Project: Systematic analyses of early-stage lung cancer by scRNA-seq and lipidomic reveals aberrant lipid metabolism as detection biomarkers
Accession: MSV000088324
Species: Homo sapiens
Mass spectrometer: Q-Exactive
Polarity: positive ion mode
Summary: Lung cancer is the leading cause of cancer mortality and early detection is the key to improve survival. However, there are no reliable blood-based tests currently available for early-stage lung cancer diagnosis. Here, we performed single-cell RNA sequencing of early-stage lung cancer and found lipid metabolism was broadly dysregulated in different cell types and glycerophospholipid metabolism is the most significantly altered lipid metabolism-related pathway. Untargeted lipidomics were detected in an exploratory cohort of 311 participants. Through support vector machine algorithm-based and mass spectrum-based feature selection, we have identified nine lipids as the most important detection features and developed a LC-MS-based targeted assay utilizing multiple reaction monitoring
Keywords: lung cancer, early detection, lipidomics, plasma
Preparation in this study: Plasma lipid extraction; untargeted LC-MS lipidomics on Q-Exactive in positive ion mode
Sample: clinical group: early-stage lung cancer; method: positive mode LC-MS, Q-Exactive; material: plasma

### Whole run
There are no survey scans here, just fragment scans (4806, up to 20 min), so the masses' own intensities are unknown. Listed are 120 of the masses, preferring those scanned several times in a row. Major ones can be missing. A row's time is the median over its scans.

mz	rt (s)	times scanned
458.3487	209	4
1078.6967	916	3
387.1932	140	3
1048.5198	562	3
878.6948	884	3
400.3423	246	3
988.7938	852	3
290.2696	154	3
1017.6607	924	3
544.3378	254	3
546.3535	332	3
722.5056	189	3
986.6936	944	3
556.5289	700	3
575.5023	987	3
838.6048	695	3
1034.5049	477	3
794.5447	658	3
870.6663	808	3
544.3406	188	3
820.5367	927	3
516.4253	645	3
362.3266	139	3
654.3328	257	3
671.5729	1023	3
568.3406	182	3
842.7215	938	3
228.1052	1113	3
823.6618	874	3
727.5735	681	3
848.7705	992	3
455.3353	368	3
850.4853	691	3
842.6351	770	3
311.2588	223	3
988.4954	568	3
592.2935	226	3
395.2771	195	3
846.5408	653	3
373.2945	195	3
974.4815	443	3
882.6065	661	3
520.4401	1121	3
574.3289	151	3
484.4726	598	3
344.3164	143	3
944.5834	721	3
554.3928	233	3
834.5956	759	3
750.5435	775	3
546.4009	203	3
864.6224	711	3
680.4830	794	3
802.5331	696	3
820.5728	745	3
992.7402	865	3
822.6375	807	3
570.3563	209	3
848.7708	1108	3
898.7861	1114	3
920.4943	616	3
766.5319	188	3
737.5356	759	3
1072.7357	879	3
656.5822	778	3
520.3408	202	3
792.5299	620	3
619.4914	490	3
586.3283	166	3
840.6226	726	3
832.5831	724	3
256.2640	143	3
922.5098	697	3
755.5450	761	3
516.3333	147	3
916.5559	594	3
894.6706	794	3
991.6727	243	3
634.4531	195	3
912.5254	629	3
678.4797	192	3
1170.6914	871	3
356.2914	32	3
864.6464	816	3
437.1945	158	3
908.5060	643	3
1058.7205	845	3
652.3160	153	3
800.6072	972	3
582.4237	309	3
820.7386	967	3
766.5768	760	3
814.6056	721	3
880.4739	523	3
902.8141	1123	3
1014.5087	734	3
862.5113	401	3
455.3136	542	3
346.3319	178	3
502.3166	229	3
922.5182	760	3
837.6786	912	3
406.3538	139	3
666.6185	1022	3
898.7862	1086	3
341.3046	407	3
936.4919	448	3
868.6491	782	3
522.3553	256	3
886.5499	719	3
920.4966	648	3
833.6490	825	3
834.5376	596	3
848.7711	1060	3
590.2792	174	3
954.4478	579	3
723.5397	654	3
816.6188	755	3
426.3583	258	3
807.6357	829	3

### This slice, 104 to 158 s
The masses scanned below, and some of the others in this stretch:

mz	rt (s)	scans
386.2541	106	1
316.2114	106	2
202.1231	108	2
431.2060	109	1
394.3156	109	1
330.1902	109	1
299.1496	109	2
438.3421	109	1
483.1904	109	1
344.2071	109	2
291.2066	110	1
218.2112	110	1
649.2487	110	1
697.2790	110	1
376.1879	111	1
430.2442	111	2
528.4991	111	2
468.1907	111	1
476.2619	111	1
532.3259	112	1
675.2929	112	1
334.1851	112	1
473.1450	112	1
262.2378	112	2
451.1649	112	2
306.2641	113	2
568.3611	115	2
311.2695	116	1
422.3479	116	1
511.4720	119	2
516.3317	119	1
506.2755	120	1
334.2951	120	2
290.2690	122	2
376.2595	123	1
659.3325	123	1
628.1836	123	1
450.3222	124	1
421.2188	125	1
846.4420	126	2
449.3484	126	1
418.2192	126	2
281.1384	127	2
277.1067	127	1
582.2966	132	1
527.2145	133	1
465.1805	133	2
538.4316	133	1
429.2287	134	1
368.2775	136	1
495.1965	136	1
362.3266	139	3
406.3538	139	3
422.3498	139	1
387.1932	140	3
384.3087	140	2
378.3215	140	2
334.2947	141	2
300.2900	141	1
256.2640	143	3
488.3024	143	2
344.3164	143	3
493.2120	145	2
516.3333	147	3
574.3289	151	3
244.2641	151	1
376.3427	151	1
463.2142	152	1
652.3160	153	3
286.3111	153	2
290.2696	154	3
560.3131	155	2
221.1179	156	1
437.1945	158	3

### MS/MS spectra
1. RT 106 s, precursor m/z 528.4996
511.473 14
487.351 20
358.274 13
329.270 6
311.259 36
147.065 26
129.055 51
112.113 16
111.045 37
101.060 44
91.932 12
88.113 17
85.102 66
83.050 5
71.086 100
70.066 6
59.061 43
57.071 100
Ion C32H66NO4+, likely [M+NH4]+ of C32H62O4; structure open. Confidence 0.88.
Fragment ions: 511.473 = C32H63O4+ loss of NH3; 329.270 = C19H37O4+ loss of C13H29N; 147.065 = C6H11O4+; 129.055 = C6H9O3+; 111.045 = C6H7O2+; 101.060 = C5H9O2+; 85.102 = C6H13+; 83.050 = C5H7O+; 71.086 = C5H11+; 57.071 = C4H9+
Structure candidates for C32H62O4 [M+NH4]+, most likely first: bis(11-methyldodecyl) hexanedioate, CC(C)CCCCCCCCCCOC(=O)CCCCC(=O)OCCCCCCCCCCC(C)C: 0.16; ditridecyl hexanedioate, CCCCCCCCCCCCCOC(=O)CCCCC(=O)OCCCCCCCCCCCCC: 0.12; other: 0.72

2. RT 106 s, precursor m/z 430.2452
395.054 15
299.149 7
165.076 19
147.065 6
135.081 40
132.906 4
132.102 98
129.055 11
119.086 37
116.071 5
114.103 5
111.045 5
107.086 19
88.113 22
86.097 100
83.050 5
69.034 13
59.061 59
Tentatively COC(=O)CCC(=O)OCCN1C(C)(C)CC(OC(=O)CCC(=O)OC)CC1(C)C (C21H35NO8, [M+H]+). This scan alone may not settle the call. Confidence 0.56.
Fragment ions: 299.149 = C15H23O6+ loss of C6H13NO2; 165.076 = C6H13O5+; 147.065 = C6H11O4+; 135.081 = C9H11O+; 132.102 = C6H14NO2+; 129.055 = C6H9O3+; 119.086 = C9H11+; 116.071 = C5H10NO2+; 111.045 = C6H7O2+; 107.086 = C8H11+; 88.113 = C5H14N+; 86.097 = C5H12N+; 83.050 = C5H7O+; 69.034 = C4H5O+
Structure candidates for C21H35NO8 [M+H]+, most likely first: COC(=O)CCC(=O)OCCN1C(C)(C)CC(OC(=O)CCC(=O)OC)CC1(C)C: 0.56; other: 0.44

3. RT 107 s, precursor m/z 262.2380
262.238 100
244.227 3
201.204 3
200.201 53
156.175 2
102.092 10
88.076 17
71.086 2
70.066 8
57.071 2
[M+H]+ of C14H31NO3, probably 2-[2-(2-hydroxyethoxy)ethyl-octylamino]ethanol, CCCCCCCCN(CCO)CCOCCO. Confidence 0.70. Likely class: Organonitrogen compounds.
Fragment ions: 262.238 = C14H32NO3+ (precursor); 244.227 = C14H30NO2+ loss of H2O; 200.201 = C12H26NO+ from *CCN(CCO)CCCCCCCC; 102.092 = C5H12NO+ loss of C9H20O2; 88.076 = C4H10NO+ loss of C10H22O2; 71.086 = C5H11+ from *CCCCC; 70.066 = C4H8N+; 57.071 = C4H9+ from *CCCC
Structure candidates for C14H31NO3 [M+H]+, most likely first: 2-[2-(2-hydroxyethoxy)ethyl-octylamino]ethanol, CCCCCCCCN(CCO)CCOCCO: 0.70; other: 0.30

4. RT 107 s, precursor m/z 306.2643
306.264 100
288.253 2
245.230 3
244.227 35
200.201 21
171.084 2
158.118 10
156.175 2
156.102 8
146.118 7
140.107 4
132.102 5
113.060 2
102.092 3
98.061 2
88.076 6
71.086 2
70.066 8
[M+H]+ of C16H35NO4; a weak lead is 2-[2-[2-(2-hydroxyethoxy)ethyl-octylamino]ethoxy]ethanol, CCCCCCCCN(CCOCCO)CCOCCO or something close to it. Confidence 0.51.
Fragment ions: 306.264 = C16H36NO4+ (precursor); 288.253 = C16H34NO3+ loss of H2O; 244.227 = C14H30NO2+ loss of C2H6O2; 200.201 = C12H26NO+ loss of C4H10O3; 158.118 = C8H16NO2+; 156.175 = C10H22N+ loss of C6H14O4; 156.102 = C8H14NO2+; 146.118 = C7H16NO2+ loss of C9H20O2; 140.107 = C8H14NO+; 132.102 = C6H14NO2+ loss of C10H22O2; 113.060 = C6H9O2+; 102.092 = C5H12NO+; 98.061 = C5H8NO+; 88.076 = C4H10NO+; 71.086 = C5H11+; 70.066 = C4H8N+
Structure candidates for C16H35NO4 [M+H]+, most likely first: 2-[2-[2-(2-hydroxyethoxy)ethyl-octylamino]ethoxy]ethanol, CCCCCCCCN(CCOCCO)CCOCCO: 0.39; OCCCCCCCCCCN(CCO)CCOCCO (in silico): 0.04; other: 0.57

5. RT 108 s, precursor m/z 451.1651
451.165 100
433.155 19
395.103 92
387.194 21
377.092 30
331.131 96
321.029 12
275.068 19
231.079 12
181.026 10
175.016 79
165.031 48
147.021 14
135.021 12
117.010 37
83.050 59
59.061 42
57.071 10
Ion formula probably C19H33O8P2+. Confidence 0.61.
Fragment ions: 451.165 = C19H33O8P2+ (precursor); 433.155 = C19H31O7P2+ loss of H2O; 395.103 = C15H25O8P2+ loss of C4H8; 377.092 = C15H23O7P2+ loss of C4H10O; 321.029 = C11H15O7P2+ loss of C8H18O; 231.079 = C10H16O4P+; 181.026 = C5H10O5P+; 175.016 = C6H8O4P+; 165.031 = C5H10O4P+; 147.021 = C5H8O3P+; 135.021 = C4H8O3P+; 83.050 = C5H7O+; 57.071 = C4H9+

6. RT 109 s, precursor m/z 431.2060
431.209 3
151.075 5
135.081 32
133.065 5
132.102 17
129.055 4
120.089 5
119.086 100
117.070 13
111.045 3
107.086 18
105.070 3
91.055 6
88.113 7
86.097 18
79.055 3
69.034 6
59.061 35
By mass alone: 119.086 C9H11+, 117.070 C9H9+, 107.086 C8H11+, 91.055 C7H7+, 88.113 C5H14N+, 86.097 C5H12N+, 59.061 C2H7N2+.

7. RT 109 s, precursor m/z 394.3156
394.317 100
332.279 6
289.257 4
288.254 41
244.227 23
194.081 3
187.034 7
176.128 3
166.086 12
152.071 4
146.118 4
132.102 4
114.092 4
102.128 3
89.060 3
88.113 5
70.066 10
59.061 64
Ion C20H44NO6+, likely [M+H]+ of C20H43NO6; structure open. Confidence 0.80.
Fragment ions: 394.317 = C20H44NO6+ (precursor); 332.279 = C18H38NO4+ loss of C2H6O2; 288.254 = C16H34NO3+ loss of C4H10O3; 244.227 = C14H30NO2+ loss of C6H14O4; 176.128 = C8H18NO3+; 166.086 = C9H12NO2+; 152.071 = C8H10NO2+; 146.118 = C7H16NO2+; 132.102 = C6H14NO2+; 114.092 = C6H12NO+; 102.128 = C6H16N+; 89.060 = C4H9O2+; 88.113 = C5H14N+; 70.066 = C4H8N+
Structure candidates for C20H43NO6 [M+H]+, most likely first: CCCCCCCCN(CCOCCOCCO)CCOCCOCCO (in silico): 0.15; CCCCCCCCN(CCOCCO)CCOCCOCCOCCO (in silico): 0.04; other: 0.81

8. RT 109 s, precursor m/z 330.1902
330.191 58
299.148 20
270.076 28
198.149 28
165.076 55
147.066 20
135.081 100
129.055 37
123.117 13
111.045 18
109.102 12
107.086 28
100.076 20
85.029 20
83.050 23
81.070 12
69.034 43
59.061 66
Ion formula probably C16H28NO6+. Confidence 0.50.
Fragment ions: 330.191 = C16H28NO6+ (precursor); 299.148 = C15H23O6+ loss of CH5N; 198.149 = C11H20NO2+ loss of C5H8O4; 165.076 = C6H13O5+ loss of C10H15NO; 147.066 = C6H11O4+ loss of C10H17NO2; 135.081 = C9H11O+ loss of C7H17NO5; 129.055 = C6H9O3+; 123.117 = C9H15+; 111.045 = C6H7O2+; 109.102 = C8H13+; 107.086 = C8H11+; 100.076 = C5H10NO+; 85.029 = C4H5O2+; 83.050 = C5H7O+; 81.070 = C6H9+; 69.034 = C4H5O+

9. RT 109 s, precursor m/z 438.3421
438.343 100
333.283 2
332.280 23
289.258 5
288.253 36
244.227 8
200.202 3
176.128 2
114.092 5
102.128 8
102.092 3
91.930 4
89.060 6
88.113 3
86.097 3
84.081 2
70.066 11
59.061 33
Ion C22H48NO7+, likely [M+H]+ of C22H47NO7; structure open. Confidence 0.75.
Fragment ions: 438.343 = C22H48NO7+ (precursor); 332.280 = C18H38NO4+ loss of C4H10O3; 288.253 = C16H34NO3+ loss of C6H14O4; 244.227 = C14H30NO2+ loss of C8H18O5; 200.202 = C12H26NO+; 176.128 = C8H18NO3+; 114.092 = C6H12NO+; 102.128 = C6H16N+; 102.092 = C5H12NO+; 89.060 = C4H9O2+; 88.113 = C5H14N+; 86.097 = C5H12N+; 84.081 = C5H10N+; 70.066 = C4H8N+
Structure candidates for C22H47NO7 [M+H]+, most likely first: CCCCCCCCN(CCOCCOCCO)CCOCCOCCOCCO (in silico): 0.19; other: 0.81

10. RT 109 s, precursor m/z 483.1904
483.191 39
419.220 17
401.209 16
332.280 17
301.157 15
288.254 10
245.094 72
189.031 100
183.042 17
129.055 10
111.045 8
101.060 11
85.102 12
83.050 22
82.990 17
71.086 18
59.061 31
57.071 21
Likely metal adduct ion. Confidence 0.58.

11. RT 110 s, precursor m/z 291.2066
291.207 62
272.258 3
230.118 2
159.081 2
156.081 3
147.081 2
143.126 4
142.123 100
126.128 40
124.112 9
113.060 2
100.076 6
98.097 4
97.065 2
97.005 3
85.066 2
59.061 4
Ion C17H27N2O2+, likely [M+H]+ of C17H26N2O2; structure open. Confidence 0.85.
Fragment ions: 291.207 = C17H27N2O2+ (precursor); 142.123 = C8H16NO+ loss of C9H11NO; 126.128 = C8H16N+ loss of C9H11NO2; 124.112 = C8H14N+ loss of C9H13NO2; 100.076 = C5H10NO+ loss of C12H17NO; 59.061 = C2H7N2+
Structure candidates for C17H26N2O2 [M+H]+, most likely first: 3-Hydroxy Ropivacaine, CCCN1CCCCC1C(=O)Nc1c(C)ccc(O)c1C: 0.09; CCC[N+]1([O-])CCCCC1C(=O)Nc1c(C)cccc1C (in silico): 0.04; other: 0.87

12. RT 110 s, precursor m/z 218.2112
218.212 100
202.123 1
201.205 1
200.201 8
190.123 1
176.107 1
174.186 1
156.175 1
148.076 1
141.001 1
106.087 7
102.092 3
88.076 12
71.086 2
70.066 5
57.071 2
Tentatively 2-[2-hydroxyethyl(octyl)amino]ethanol, CCCCCCCCN(CCO)CCO (C12H27NO2, [M+H]+). Confidence 0.59.
Fragment ions: 218.212 = C12H28NO2+ (precursor); 200.201 = C12H26NO+ loss of H2O; 174.186 = C10H24NO+ loss of C2H4O; 156.175 = C10H22N+ loss of C2H6O2; 106.087 = C4H12NO2+ loss of C8H16; 102.092 = C5H12NO+ loss of C7H16O; 88.076 = C4H10NO+ loss of C8H18O; 71.086 = C5H11+ loss of C7H17NO2; 70.066 = C4H8N+; 57.071 = C4H9+ loss of C8H19NO2
Structure candidates, most likely first: 2-[2-hydroxyethyl(octyl)amino]ethanol, CCCCCCCCN(CCO)CCO as [M+H]+: 0.59; Dodecanoic acid, CCCCCCCCCCCC(=O)O as [M+NH4]+: 0.07; other: 0.34

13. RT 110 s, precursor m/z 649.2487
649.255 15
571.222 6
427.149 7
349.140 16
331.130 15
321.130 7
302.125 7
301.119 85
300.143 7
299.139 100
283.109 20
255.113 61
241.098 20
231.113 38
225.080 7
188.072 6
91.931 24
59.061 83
Ion formula probably C33H37N4O10+. Confidence 0.59.
Fragment ions: 649.255 = C33H37N4O10+ (precursor); 571.222 = C31H31N4O7+ loss of C2H6O3; 349.140 = C17H21N2O6+; 331.130 = C17H19N2O5+; 301.119 = C16H17N2O4+; 299.139 = C17H19N2O3+; 283.109 = C16H15N2O3+; 255.113 = C15H15N2O2+; 241.098 = C14H13N2O2+; 231.113 = C13H15N2O2+; 188.072 = C11H10NO2+; 59.061 = C2H7N2+

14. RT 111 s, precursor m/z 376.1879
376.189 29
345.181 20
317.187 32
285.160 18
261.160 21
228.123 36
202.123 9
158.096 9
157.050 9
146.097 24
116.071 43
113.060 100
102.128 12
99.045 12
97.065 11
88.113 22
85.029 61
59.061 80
Tentative formulas, best first: C19H26N3O5+, score 0.12. By mass alone: 116.071 C5H10NO2+, 102.128 C6H16N+, 88.113 C5H14N+, 85.029 C4H5O2+, 59.061 C2H7N2+.

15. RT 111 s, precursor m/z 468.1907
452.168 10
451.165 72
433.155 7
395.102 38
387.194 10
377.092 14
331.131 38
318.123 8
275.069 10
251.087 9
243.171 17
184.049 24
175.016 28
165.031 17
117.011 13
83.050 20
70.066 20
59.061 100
Tentative formulas, best first: C21H31N3O7P+, score 0.29; C20H30N5O6S+, score 0.16; C23H27ClN7O2+, score 0.08. Neutral losses: NH3 to 451.165. By mass alone: 70.066 C4H8N+, 59.061 C2H7N2+.

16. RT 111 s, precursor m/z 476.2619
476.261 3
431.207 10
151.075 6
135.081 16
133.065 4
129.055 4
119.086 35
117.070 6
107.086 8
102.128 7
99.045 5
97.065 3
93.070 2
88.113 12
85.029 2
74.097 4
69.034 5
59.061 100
Neutral losses: C2H7N to 431.207. By mass alone: 119.086 C9H11+, 117.070 C9H9+, 107.086 C8H11+, 102.128 C6H16N+, 88.113 C5H14N+, 59.061 C2H7N2+.

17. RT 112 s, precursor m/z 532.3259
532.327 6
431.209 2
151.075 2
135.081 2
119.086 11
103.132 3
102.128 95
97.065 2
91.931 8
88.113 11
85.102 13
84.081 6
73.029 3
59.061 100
By mass alone: 119.086 C9H11+, 102.128 C6H16N+, 88.113 C5H14N+, 85.102 C6H13+, 84.081 C5H10N+, 59.061 C2H7N2+.

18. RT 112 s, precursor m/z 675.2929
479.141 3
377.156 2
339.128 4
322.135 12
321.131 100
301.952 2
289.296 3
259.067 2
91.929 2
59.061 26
Ion formula probably C38H39N6O6+. This ion alone may not settle the call. Confidence 0.51.
Fragment ions: 59.061 = C2H7N2+

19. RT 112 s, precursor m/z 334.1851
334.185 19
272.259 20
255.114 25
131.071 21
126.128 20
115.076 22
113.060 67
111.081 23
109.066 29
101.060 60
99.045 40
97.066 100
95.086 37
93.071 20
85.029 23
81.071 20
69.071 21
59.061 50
Ion C15H28NO7+, likely [M+NH4]+ of C15H24O7; structure open. This scan alone may not settle the call. Confidence 0.85.
Fragment ions: 334.185 = C15H28NO7+ (precursor); 131.071 = C6H11O3+; 115.076 = C6H11O2+; 113.060 = C6H9O2+; 111.081 = C7H11O+; 109.066 = C7H9O+; 101.060 = C5H9O2+; 99.045 = C5H7O2+; 97.066 = C6H9O+; 95.086 = C7H11+; 93.071 = C7H9+; 85.029 = C4H5O2+; 81.071 = C6H9+; 69.071 = C5H9+

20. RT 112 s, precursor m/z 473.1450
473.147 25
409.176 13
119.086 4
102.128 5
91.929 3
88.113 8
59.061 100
By mass alone: 88.113 C5H14N+, 59.061 C2H7N2+.

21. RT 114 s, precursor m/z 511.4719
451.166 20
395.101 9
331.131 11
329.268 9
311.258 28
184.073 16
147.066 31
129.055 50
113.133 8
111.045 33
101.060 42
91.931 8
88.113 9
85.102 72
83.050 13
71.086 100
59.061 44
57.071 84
The ion is C32H63O4+. Confidence 0.99.
Fragment ions: 329.268 = C19H37O4+ loss of C13H26; 311.258 = C19H35O3+; 147.066 = C6H11O4+; 129.055 = C6H9O3+; 113.133 = C8H17+; 111.045 = C6H7O2+; 101.060 = C5H9O2+; 85.102 = C6H13+; 83.050 = C5H7O+; 71.086 = C5H11+; 57.071 = C4H9+

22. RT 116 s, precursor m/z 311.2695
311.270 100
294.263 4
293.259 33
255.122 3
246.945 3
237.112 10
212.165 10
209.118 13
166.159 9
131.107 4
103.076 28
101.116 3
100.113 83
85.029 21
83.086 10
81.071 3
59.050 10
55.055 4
Ion formula probably C18H35N2O2+. Confidence 0.59.
Fragment ions: 311.270 = C18H35N2O2+ (precursor); 293.259 = C18H33N2O+ loss of H2O; 212.165 = C12H22NO2+ loss of C6H13N; 166.159 = C11H20N+ loss of C7H15NO2; 131.107 = C7H15O2+ loss of C11H20N2; 103.076 = C5H11O2+; 100.113 = C6H14N+; 85.029 = C4H5O2+; 83.086 = C6H11+; 59.050 = C3H7O+; 55.055 = C4H7+

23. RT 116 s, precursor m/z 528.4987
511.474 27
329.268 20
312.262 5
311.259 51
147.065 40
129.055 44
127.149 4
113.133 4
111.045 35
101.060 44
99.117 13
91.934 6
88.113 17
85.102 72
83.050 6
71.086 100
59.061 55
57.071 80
The ion is C32H66NO4+. Confidence 0.95. Likely class: Fatty Acyls.
Fragment ions: 511.474 = C32H63O4+ loss of NH3; 329.268 = C19H37O4+ loss of C13H29N; 147.065 = C6H11O4+; 129.055 = C6H9O3+; 127.149 = C9H19+; 113.133 = C8H17+; 111.045 = C6H7O2+; 101.060 = C5H9O2+; 99.117 = C7H15+; 85.102 = C6H13+; 83.050 = C5H7O+; 71.086 = C5H11+; 57.071 = C4H9+

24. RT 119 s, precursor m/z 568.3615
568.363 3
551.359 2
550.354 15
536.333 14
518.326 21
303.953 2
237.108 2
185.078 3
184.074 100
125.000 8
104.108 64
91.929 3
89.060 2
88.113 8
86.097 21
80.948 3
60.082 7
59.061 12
Ion C27H55NO9P+, likely [M+H]+ of C27H54NO9P; structure open. Confidence 0.99. Likely class: Glycerophospholipids.
Fragment ions: 568.363 = C27H55NO9P+ (precursor); 550.354 = C27H53NO8P+ loss of H2O; 536.333 = C26H51NO8P+ loss of CH4O; 518.326 = C26H49NO7P+; 184.074 = C5H15NO4P+; 125.000 = C2H6O4P+; 104.108 = C5H14NO+; 88.113 = C5H14N+; 86.097 = C5H12N+; 60.082 = C3H10N+
Structure candidates for C27H54NO9P [M+H]+, most likely first: COC(=O)CCCCCCCCCCCCCCCCC(=O)OCC(O)COP(=O)([O-])OCC[N+](C)(C)C (in silico): 0.14; other: 0.86

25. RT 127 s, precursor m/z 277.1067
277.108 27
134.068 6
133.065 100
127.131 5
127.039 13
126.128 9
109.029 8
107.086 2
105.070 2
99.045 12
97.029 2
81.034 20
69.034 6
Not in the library, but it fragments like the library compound (CCc1ccc(C(=O)Oc2coc(CO)cc2=O)cc1) offset by +2.0157 = +H2. (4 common, 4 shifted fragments) That gives C15H16O5 ([M+H]+). Treat the relationship as a lead only.
Fragment ions: 277.108 = C15H17O5+ (precursor); 133.065 = C9H9O+ loss of C6H8O4; 127.039 = C6H7O3+ loss of C9H10O2; 107.086 = C8H11+ loss of C7H6O5; 105.070 = C8H9+ loss of C7H8O5; 99.045 = C5H7O2+ loss of C10H10O3; 97.029 = C5H5O2+ loss of C10H12O3; 69.034 = C4H5O+

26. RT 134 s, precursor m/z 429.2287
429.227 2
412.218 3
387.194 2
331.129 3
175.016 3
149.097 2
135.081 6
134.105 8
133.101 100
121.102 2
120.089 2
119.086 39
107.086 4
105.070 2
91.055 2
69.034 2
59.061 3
Ion formula probably C25H33O6+. This scan alone may not settle the call. Confidence 0.68.
Fragment ions: 429.227 = C25H33O6+ (precursor); 135.081 = C9H11O+; 133.101 = C10H13+; 119.086 = C9H11+; 107.086 = C8H11+

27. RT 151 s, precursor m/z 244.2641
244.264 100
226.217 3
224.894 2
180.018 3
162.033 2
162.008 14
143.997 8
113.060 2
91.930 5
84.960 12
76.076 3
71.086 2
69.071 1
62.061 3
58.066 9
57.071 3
Ion formula probably C15H34NO+.

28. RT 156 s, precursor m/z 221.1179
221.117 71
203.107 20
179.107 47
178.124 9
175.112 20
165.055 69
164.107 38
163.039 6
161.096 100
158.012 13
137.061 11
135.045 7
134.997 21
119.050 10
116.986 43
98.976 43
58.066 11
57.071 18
The ion is C13H17O3+. Confidence 1.00.
Fragment ions: 221.117 = C13H17O3+ (precursor); 203.107 = C13H15O2+ loss of H2O; 179.107 = C11H15O2+ loss of C2H2O; 175.112 = C12H15O+ loss of CH2O2; 165.055 = C9H9O3+ loss of C4H8; 163.039 = C9H7O3+ loss of C4H10; 161.096 = C11H13O+ loss of C2H4O2; 137.061 = C8H9O2+ loss of C5H8O; 135.045 = C8H7O2+ loss of C5H10O; 119.050 = C8H7O+ loss of C5H10O2; 57.071 = C4H9+ loss of C9H8O3

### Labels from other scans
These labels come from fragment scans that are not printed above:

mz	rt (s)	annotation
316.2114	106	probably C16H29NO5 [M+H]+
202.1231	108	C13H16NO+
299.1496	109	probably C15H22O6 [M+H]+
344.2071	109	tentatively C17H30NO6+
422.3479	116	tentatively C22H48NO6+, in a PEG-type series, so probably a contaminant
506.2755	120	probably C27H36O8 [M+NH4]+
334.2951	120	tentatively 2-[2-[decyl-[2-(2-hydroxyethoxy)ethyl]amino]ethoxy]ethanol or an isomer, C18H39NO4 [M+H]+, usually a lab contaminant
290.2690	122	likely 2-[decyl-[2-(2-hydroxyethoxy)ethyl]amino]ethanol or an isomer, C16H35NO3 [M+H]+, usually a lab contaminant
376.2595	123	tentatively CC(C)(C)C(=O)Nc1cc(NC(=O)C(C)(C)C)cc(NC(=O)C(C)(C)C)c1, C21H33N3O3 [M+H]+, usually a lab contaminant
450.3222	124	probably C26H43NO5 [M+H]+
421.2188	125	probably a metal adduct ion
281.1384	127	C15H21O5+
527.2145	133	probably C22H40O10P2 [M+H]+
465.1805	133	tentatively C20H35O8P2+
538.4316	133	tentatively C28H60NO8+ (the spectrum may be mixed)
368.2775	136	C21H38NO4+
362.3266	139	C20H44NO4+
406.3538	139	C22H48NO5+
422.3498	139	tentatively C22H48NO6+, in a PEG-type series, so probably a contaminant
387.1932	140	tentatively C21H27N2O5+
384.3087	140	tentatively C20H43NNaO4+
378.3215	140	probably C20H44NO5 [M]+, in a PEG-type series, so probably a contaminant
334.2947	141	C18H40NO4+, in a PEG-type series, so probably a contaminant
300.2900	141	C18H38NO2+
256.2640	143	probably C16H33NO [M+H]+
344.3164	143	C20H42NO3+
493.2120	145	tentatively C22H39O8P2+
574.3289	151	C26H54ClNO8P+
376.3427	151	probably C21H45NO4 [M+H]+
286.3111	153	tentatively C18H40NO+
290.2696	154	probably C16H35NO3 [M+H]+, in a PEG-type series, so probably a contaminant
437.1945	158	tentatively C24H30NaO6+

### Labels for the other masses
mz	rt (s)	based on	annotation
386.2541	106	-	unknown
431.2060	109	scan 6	unknown
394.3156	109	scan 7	probably C20H43NO6 [M+H]+, in a PEG-type series, so probably a contaminant
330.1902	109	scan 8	tentatively C16H28NO6+
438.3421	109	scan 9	probably C22H47NO7 [M+H]+, in a PEG-type series, so probably a contaminant
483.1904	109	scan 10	probably a metal adduct ion
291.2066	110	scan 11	probably C17H26N2O2 [M+H]+
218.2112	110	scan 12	tentatively 2-[2-hydroxyethyl(octyl)amino]ethanol, C12H27NO2 [M+H]+, usually a lab contaminant
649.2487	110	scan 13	tentatively C33H37N4O10+
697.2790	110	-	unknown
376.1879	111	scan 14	unknown
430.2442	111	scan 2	tentatively COC(=O)CCC(=O)OCCN1C(C)(C)CC(OC(=O)CCC(=O)OC)CC1(C)C, C21H35NO8 [M+H]+, usually a lab contaminant
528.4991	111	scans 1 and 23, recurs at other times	probably C32H62O4 [M+NH4]+ (perhaps background, or a peak's tail)
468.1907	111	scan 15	unknown
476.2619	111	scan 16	unknown
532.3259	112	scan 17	unknown
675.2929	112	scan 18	tentatively C38H39N6O6+
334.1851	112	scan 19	probably C15H24O7 [M+NH4]+
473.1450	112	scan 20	unknown
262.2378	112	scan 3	likely 2-[2-(2-hydroxyethoxy)ethyl-octylamino]ethanol, C14H31NO3 [M+H]+, usually a lab contaminant
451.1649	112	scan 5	tentatively C19H33O8P2+
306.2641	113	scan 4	tentatively 2-[2-[2-(2-hydroxyethoxy)ethyl-octylamino]ethoxy]ethanol or an isomer, C16H35NO4 [M+H]+, usually a lab contaminant
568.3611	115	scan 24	probably C27H54NO9P [M+H]+
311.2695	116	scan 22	tentatively C18H35N2O2+
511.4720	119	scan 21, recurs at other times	C32H63O4+ (perhaps background, or a peak's tail)
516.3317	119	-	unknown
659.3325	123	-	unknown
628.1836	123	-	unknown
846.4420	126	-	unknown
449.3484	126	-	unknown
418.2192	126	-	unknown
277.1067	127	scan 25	probably C15H16O5 [M+H]+
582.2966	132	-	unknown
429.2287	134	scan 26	tentatively C25H33O6+
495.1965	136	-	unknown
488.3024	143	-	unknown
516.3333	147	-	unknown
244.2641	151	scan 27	tentatively C15H34NO+
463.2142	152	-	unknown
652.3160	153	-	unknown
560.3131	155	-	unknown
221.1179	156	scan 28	C13H17O3+